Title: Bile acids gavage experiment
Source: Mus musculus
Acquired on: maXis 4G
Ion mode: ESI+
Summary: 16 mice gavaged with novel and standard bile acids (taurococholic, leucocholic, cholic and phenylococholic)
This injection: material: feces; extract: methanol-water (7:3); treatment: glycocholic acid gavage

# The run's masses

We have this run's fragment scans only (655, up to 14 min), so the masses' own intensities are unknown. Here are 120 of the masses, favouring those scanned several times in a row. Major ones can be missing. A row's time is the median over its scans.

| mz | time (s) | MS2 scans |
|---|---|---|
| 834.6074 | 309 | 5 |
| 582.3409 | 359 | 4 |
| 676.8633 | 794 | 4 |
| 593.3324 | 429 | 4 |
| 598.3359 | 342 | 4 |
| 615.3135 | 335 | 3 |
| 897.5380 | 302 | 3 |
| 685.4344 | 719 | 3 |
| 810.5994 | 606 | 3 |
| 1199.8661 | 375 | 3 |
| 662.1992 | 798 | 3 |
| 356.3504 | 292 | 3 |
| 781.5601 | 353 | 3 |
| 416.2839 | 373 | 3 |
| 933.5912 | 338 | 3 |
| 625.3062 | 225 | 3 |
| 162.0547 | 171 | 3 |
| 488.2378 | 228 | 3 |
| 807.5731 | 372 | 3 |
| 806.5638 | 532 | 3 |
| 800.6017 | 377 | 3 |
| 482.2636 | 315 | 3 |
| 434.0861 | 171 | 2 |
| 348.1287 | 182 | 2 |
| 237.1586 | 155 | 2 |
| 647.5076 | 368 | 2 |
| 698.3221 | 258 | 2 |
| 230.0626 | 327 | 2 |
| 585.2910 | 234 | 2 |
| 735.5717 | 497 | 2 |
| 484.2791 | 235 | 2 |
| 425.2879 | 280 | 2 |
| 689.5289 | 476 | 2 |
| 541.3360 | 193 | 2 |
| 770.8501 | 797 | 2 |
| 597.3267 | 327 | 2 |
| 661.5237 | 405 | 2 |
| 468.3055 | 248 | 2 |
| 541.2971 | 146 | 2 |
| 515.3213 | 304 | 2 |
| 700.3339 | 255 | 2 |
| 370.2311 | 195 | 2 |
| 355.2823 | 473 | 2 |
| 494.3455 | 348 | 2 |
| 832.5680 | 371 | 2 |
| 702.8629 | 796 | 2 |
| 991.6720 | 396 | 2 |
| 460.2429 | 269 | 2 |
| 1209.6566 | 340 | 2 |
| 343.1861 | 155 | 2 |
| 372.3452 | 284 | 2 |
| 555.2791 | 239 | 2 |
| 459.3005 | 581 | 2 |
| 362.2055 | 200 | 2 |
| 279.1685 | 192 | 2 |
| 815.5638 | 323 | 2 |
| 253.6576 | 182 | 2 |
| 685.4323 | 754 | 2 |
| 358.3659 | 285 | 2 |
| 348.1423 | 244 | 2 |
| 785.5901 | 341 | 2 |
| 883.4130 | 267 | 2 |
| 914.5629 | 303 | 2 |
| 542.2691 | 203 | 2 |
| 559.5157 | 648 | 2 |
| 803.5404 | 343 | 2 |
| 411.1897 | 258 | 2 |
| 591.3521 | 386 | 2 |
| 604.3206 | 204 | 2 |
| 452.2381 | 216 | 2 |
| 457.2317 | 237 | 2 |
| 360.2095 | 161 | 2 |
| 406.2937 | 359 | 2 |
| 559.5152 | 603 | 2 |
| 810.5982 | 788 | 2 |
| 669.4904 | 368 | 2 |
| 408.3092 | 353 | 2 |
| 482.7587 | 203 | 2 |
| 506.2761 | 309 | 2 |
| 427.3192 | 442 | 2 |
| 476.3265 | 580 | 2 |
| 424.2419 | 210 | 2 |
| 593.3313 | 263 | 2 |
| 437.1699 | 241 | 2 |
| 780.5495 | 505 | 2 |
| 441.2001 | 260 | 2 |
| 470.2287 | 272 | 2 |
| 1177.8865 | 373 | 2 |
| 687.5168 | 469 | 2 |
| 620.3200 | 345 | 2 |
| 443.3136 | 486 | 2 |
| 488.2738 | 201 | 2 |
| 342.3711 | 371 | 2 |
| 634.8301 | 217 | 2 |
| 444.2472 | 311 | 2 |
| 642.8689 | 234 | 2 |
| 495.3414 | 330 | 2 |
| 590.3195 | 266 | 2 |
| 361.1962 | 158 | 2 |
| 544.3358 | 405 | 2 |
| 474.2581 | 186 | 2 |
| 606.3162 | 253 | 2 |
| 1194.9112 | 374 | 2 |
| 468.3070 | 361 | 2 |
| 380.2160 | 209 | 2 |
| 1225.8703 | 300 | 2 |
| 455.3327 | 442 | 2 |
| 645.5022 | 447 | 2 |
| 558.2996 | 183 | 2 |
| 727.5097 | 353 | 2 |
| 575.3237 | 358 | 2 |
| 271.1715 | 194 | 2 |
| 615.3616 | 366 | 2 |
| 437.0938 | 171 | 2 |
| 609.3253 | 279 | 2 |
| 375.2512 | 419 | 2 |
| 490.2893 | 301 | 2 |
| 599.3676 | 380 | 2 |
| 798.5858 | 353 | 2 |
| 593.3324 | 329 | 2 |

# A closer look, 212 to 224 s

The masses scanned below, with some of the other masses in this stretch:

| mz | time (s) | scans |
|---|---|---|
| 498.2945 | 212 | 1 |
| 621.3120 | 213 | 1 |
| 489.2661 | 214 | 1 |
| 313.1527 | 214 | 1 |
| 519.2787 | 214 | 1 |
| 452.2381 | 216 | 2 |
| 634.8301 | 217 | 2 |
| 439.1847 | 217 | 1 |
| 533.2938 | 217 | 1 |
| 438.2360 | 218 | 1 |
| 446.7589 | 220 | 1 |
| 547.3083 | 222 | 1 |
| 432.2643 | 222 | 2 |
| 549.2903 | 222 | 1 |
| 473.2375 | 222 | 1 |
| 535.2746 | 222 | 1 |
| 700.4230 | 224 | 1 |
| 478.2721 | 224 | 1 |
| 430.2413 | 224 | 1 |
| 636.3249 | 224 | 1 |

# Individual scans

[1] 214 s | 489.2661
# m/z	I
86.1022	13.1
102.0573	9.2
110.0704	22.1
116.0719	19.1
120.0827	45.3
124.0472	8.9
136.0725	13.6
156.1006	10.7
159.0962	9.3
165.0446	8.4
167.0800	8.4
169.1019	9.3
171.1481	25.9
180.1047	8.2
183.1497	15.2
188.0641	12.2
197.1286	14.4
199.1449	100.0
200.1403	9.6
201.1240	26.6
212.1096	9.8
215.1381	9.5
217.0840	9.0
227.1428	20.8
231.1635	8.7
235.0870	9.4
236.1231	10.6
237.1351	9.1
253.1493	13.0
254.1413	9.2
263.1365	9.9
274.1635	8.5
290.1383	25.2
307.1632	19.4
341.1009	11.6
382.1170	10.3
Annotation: By mass alone: 169.1019 C13H13+, 116.0719 C5H10NO2+.

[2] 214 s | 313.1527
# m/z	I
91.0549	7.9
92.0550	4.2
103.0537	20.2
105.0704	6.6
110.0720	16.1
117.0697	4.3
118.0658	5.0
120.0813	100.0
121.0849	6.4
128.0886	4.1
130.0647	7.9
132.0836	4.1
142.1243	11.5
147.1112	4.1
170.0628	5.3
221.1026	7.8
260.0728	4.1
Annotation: [M+H]+ of C18H20N2O3; a weak lead is Phe-Phe, NC(Cc1ccccc1)C(=O)NC(Cc1ccccc1)C(=O)O or something close to it. Estimated probability 0.66.
Peaks: m/z 91.0549 C7H7+; m/z 103.0537 C8H7+; m/z 105.0704 C8H9+; m/z 117.0697 C9H9+ loss of C9H12N2O3; m/z 118.0658 C8H8N+ loss of C10H13NO3; m/z 120.0813 C8H10N+ loss of C10H11NO3; m/z 130.0647 C9H8N+ loss of C9H13NO3

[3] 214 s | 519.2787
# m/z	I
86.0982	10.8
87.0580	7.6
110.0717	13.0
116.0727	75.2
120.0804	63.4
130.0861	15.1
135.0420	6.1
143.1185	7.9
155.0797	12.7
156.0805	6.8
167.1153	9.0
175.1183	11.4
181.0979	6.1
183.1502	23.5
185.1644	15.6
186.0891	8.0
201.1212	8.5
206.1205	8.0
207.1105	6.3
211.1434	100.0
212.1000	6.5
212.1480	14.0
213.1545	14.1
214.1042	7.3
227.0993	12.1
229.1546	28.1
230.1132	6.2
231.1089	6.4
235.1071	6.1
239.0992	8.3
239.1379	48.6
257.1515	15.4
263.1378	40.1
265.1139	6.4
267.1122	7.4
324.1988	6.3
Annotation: C26H39N4O7+; most likely C26H38N4O7 as [M+H]+. No structure assigned. Estimated probability 0.84. Likely class: Carboxylic acids and derivatives.
Peaks: m/z 110.0717 C5H8N3+; m/z 120.0804 C8H10N+; m/z 130.0861 C6H12NO2+; m/z 143.1185 C7H15N2O+; m/z 156.0805 C11H10N+; m/z 167.1153 C4H15N4O3+; m/z 175.1183 C6H15N4O2+; m/z 181.0979 C9H13N2O2+; m/z 183.1502 C10H19N2O+; m/z 185.1644 C10H21N2O+; m/z 211.1434 C11H19N2O2+; m/z 214.1042 C5H16N3O6+; m/z 227.0993 C5H15N4O6+; m/z 229.1546 C11H21N2O3+; m/z 230.1132 C9H16N3O4+; m/z 231.1089 C8H15N4O4+; m/z 235.1071 C12H15N2O3+; m/z 239.0992 C6H15N4O6+; m/z 239.1379 C12H19N2O3+; m/z 257.1515 C12H21N2O4+; m/z 263.1378 C14H19N2O3+; m/z 265.1139 C8H17N4O6+; m/z 267.1122 C16H15N2O2+

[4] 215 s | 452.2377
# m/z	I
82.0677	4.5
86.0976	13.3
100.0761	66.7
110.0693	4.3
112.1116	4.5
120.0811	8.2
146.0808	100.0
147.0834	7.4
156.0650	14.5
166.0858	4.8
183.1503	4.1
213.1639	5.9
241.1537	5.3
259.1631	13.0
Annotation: C22H34N3O7+; most likely C22H33N3O7 as [M+H]+. No structure assigned. Estimated probability 0.85. Likely class: Carboxylic acids and derivatives.
Peaks: m/z 86.0976 C5H12N+; m/z 100.0761 C5H10NO+; m/z 112.1116 C7H14N+; m/z 120.0811 C8H10N+; m/z 146.0808 C6H12NO3+; m/z 156.0650 C7H10NO3+; m/z 166.0858 C9H12NO2+; m/z 183.1503 C10H19N2O+; m/z 213.1639 C16H21+; m/z 241.1537 C12H21N2O3+

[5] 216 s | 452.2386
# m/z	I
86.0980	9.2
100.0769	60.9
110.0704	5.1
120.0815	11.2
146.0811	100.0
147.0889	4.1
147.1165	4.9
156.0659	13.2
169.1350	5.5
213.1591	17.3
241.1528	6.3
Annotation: C22H34N3O7+; most likely C22H33N3O7 as [M+H]+. No structure assigned. Estimated probability 0.84. Likely class: Carboxylic acids and derivatives. This scan alone may not settle the call.
Peaks: m/z 100.0769 C5H10NO+; m/z 120.0815 C8H10N+; m/z 146.0811 C6H12NO3+; m/z 147.1165 C11H15+; m/z 156.0659 C7H10NO3+; m/z 169.1350 C9H17N2O+; m/z 213.1591 C11H21N2O2+

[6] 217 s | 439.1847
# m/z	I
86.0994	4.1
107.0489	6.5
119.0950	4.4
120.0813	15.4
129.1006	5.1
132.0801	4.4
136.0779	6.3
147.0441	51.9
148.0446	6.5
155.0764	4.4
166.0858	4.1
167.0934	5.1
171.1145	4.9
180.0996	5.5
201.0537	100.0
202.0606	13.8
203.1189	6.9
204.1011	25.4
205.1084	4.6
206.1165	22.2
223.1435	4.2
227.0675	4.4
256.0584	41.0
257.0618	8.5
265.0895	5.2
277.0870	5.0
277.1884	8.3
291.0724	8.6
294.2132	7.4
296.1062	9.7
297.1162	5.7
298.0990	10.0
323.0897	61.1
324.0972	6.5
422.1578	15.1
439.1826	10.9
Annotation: C24H27N2O6+; most likely C24H26N2O6 as [M+H]+. No structure assigned. Estimated probability 0.72.
Peaks: m/z 107.0489 C7H7O+; m/z 120.0813 C8H10N+; m/z 132.0801 C9H10N+; m/z 147.0441 C9H7O2+; m/z 166.0858 C9H12NO2+; m/z 201.0537 C12H9O3+; m/z 203.1189 C12H15N2O+; m/z 204.1011 C12H14NO2+; m/z 205.1084 C9H17O5+; m/z 223.1435 C12H19N2O2+; m/z 227.0675 C9H11N2O5+; m/z 277.0870 C18H13O3+ loss of C6H14N2O3; m/z 296.1062 C21H14NO+; m/z 422.1578 C24H24NO6+ loss of NH3; m/z 439.1826 C24H27N2O6+ precursor

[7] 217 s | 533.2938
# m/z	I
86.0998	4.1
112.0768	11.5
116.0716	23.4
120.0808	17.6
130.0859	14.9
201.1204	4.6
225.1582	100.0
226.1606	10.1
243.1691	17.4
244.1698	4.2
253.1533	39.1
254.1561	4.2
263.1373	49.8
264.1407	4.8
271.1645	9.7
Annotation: The ion is C27H41N4O7+. Estimated probability 0.93.
Peaks: m/z 112.0768 C6H10NO+; m/z 116.0716 C5H10NO2+; m/z 120.0808 C8H10N+; m/z 130.0859 C6H12NO2+; m/z 271.1645 C13H23N2O4+

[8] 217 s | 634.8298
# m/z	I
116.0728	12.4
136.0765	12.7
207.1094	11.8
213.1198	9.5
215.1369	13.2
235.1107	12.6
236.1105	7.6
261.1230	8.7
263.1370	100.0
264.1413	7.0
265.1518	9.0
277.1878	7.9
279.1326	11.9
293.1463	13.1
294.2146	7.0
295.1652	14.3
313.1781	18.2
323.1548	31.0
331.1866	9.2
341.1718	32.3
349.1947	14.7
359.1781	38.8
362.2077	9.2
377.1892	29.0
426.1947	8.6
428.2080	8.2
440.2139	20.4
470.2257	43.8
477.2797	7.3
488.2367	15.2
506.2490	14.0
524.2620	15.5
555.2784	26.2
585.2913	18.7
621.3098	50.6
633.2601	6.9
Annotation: By mass alone: 136.0765 C8H10NO+.

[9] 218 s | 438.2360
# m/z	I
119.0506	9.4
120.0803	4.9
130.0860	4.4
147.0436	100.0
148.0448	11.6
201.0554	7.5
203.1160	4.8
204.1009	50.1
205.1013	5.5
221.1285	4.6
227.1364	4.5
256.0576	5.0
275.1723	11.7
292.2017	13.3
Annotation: [M+H]+ of C25H31N3O4, probably Dicoumaroyl Spermidine, O=C(C=Cc1ccc(O)cc1)NCCCCNCCCNC(=O)C=Cc1ccc(O)cc1. Estimated probability 0.75.
Peaks: m/z 120.0803 C8H10N+; m/z 130.0860 C6H12NO2+; m/z 147.0436 C9H7O2+ coumaroyl acylium; m/z 201.0554 C12H9O3+; m/z 221.1285 C12H17N2O2+ (*NCCCNC(=O)C=Cc1ccc(O)cc1); m/z 292.2017 C16H26N3O2+ loss of C9H6O2
Possible structures for C25H31N3O4 [M+H]+ (probability): 0.75 Dicoumaroyl Spermidine, O=C(C=Cc1ccc(O)cc1)NCCCCNCCCNC(=O)C=Cc1ccc(O)cc1; 0.07 O=C1CC(c2ccc(O)cc2)NCCCN(C(=O)C=Cc2ccc(O)cc2)CCCCN1; 0.18 none of these

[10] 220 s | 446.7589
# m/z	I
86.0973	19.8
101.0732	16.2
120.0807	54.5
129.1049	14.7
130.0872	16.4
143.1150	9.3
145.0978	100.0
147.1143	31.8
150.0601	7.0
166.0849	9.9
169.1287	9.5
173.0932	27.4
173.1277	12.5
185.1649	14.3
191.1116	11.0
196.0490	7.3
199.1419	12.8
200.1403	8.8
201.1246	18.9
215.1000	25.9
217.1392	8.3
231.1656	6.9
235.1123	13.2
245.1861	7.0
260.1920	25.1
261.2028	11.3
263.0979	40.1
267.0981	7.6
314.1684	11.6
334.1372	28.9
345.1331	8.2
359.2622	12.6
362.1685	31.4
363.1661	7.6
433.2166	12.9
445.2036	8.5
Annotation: By mass alone: 130.0872 C6H12NO2+, 120.0807 C8H10N+, 86.0973 C5H12N+. Often a marker: 120.0807 (phenylalanine immonium), 86.0973 (leucine or isoleucine immonium); isomers are possible.

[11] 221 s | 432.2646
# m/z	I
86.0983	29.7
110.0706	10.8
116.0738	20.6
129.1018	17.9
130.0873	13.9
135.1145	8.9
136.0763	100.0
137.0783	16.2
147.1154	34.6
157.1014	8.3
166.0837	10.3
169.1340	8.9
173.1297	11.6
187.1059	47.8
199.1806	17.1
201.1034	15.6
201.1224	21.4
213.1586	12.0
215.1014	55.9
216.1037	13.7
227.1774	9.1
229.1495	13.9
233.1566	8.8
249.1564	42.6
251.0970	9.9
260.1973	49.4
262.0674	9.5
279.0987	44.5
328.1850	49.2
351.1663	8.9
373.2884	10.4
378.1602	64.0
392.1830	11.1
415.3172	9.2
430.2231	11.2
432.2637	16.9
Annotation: By mass alone: 157.1014 C12H13+, 130.0873 C6H12NO2+.

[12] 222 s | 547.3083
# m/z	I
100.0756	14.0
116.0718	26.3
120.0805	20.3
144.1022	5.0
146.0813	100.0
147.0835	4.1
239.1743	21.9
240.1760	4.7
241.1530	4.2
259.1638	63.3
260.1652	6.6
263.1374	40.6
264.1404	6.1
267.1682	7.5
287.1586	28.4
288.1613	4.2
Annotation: The ion is C28H43N4O7+. Estimated probability 0.93.
Peaks: m/z 100.0756 C5H10NO+; m/z 116.0718 C5H10NO2+; m/z 120.0805 C8H10N+; m/z 144.1022 C7H14NO2+; m/z 146.0813 C6H12NO3+; m/z 239.1743 C13H23N2O2+; m/z 287.1586 C8H23N4O7+

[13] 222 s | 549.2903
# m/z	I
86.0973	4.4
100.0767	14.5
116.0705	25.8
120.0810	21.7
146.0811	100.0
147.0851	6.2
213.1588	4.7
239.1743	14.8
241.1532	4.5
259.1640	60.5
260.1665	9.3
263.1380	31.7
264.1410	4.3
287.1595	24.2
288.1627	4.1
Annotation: Best ion formula, uncertain: C27H41N4O8+. Estimated probability 0.63.
Peaks: m/z 86.0973 C5H12N+; m/z 100.0767 C5H10NO+; m/z 116.0705 C5H10NO2+; m/z 120.0810 C8H10N+; m/z 146.0811 C6H12NO3+; m/z 213.1588 C11H21N2O2+; m/z 239.1743 C13H23N2O2+; m/z 259.1640 C12H23N2O4+; m/z 263.1380 C14H19N2O3+; m/z 287.1595 C13H23N2O5+

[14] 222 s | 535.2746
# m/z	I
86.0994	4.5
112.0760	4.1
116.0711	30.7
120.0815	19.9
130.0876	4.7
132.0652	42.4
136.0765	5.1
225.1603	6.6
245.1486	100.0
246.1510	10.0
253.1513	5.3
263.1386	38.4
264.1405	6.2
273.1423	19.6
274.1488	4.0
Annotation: The ion is C26H39N4O8+. Estimated probability 0.94. Likely class: Polypeptides.
Peaks: m/z 112.0760 C6H10NO+; m/z 116.0711 C5H10NO2+; m/z 120.0815 C8H10N+; m/z 130.0876 C6H12NO2+; m/z 132.0652 C5H10NO3+; m/z 136.0765 C8H10NO+; m/z 225.1603 C12H21N2O2+; m/z 245.1486 C11H21N2O4+; m/z 253.1513 C8H21N4O5+; m/z 263.1386 C14H19N2O3+; m/z 273.1423 C7H21N4O7+

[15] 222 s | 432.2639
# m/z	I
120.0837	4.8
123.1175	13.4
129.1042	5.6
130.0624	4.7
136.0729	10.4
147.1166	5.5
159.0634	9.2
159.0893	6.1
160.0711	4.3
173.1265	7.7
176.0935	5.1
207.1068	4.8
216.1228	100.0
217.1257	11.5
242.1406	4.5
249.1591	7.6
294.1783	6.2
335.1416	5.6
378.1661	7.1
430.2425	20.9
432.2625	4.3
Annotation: By mass alone: 147.1166 C11H15+, 123.1175 C9H15+.

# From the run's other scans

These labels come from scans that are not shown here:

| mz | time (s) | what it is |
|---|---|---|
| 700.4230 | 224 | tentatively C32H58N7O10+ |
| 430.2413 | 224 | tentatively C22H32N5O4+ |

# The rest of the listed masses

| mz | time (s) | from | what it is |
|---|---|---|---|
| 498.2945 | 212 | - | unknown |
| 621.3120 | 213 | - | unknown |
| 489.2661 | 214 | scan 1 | unknown |
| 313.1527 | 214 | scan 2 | tentatively Phe-Phe or an isomer, C18H20N2O3 [M+H]+ |
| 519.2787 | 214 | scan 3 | probably C26H38N4O7 [M+H]+ |
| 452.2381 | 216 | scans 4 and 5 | probably C22H33N3O7 [M+H]+ |
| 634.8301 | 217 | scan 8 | unknown |
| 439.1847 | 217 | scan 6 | probably C24H26N2O6 [M+H]+ |
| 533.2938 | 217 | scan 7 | C27H41N4O7+ |
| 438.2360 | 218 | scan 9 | likely Dicoumaroyl Spermidine, C25H31N3O4 [M+H]+ |
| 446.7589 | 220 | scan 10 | unknown |
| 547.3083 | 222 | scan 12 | C28H43N4O7+ |
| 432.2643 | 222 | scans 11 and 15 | unknown |
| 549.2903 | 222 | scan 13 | tentatively C27H41N4O8+ |
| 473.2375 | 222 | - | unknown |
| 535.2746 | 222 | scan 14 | C26H39N4O8+ |
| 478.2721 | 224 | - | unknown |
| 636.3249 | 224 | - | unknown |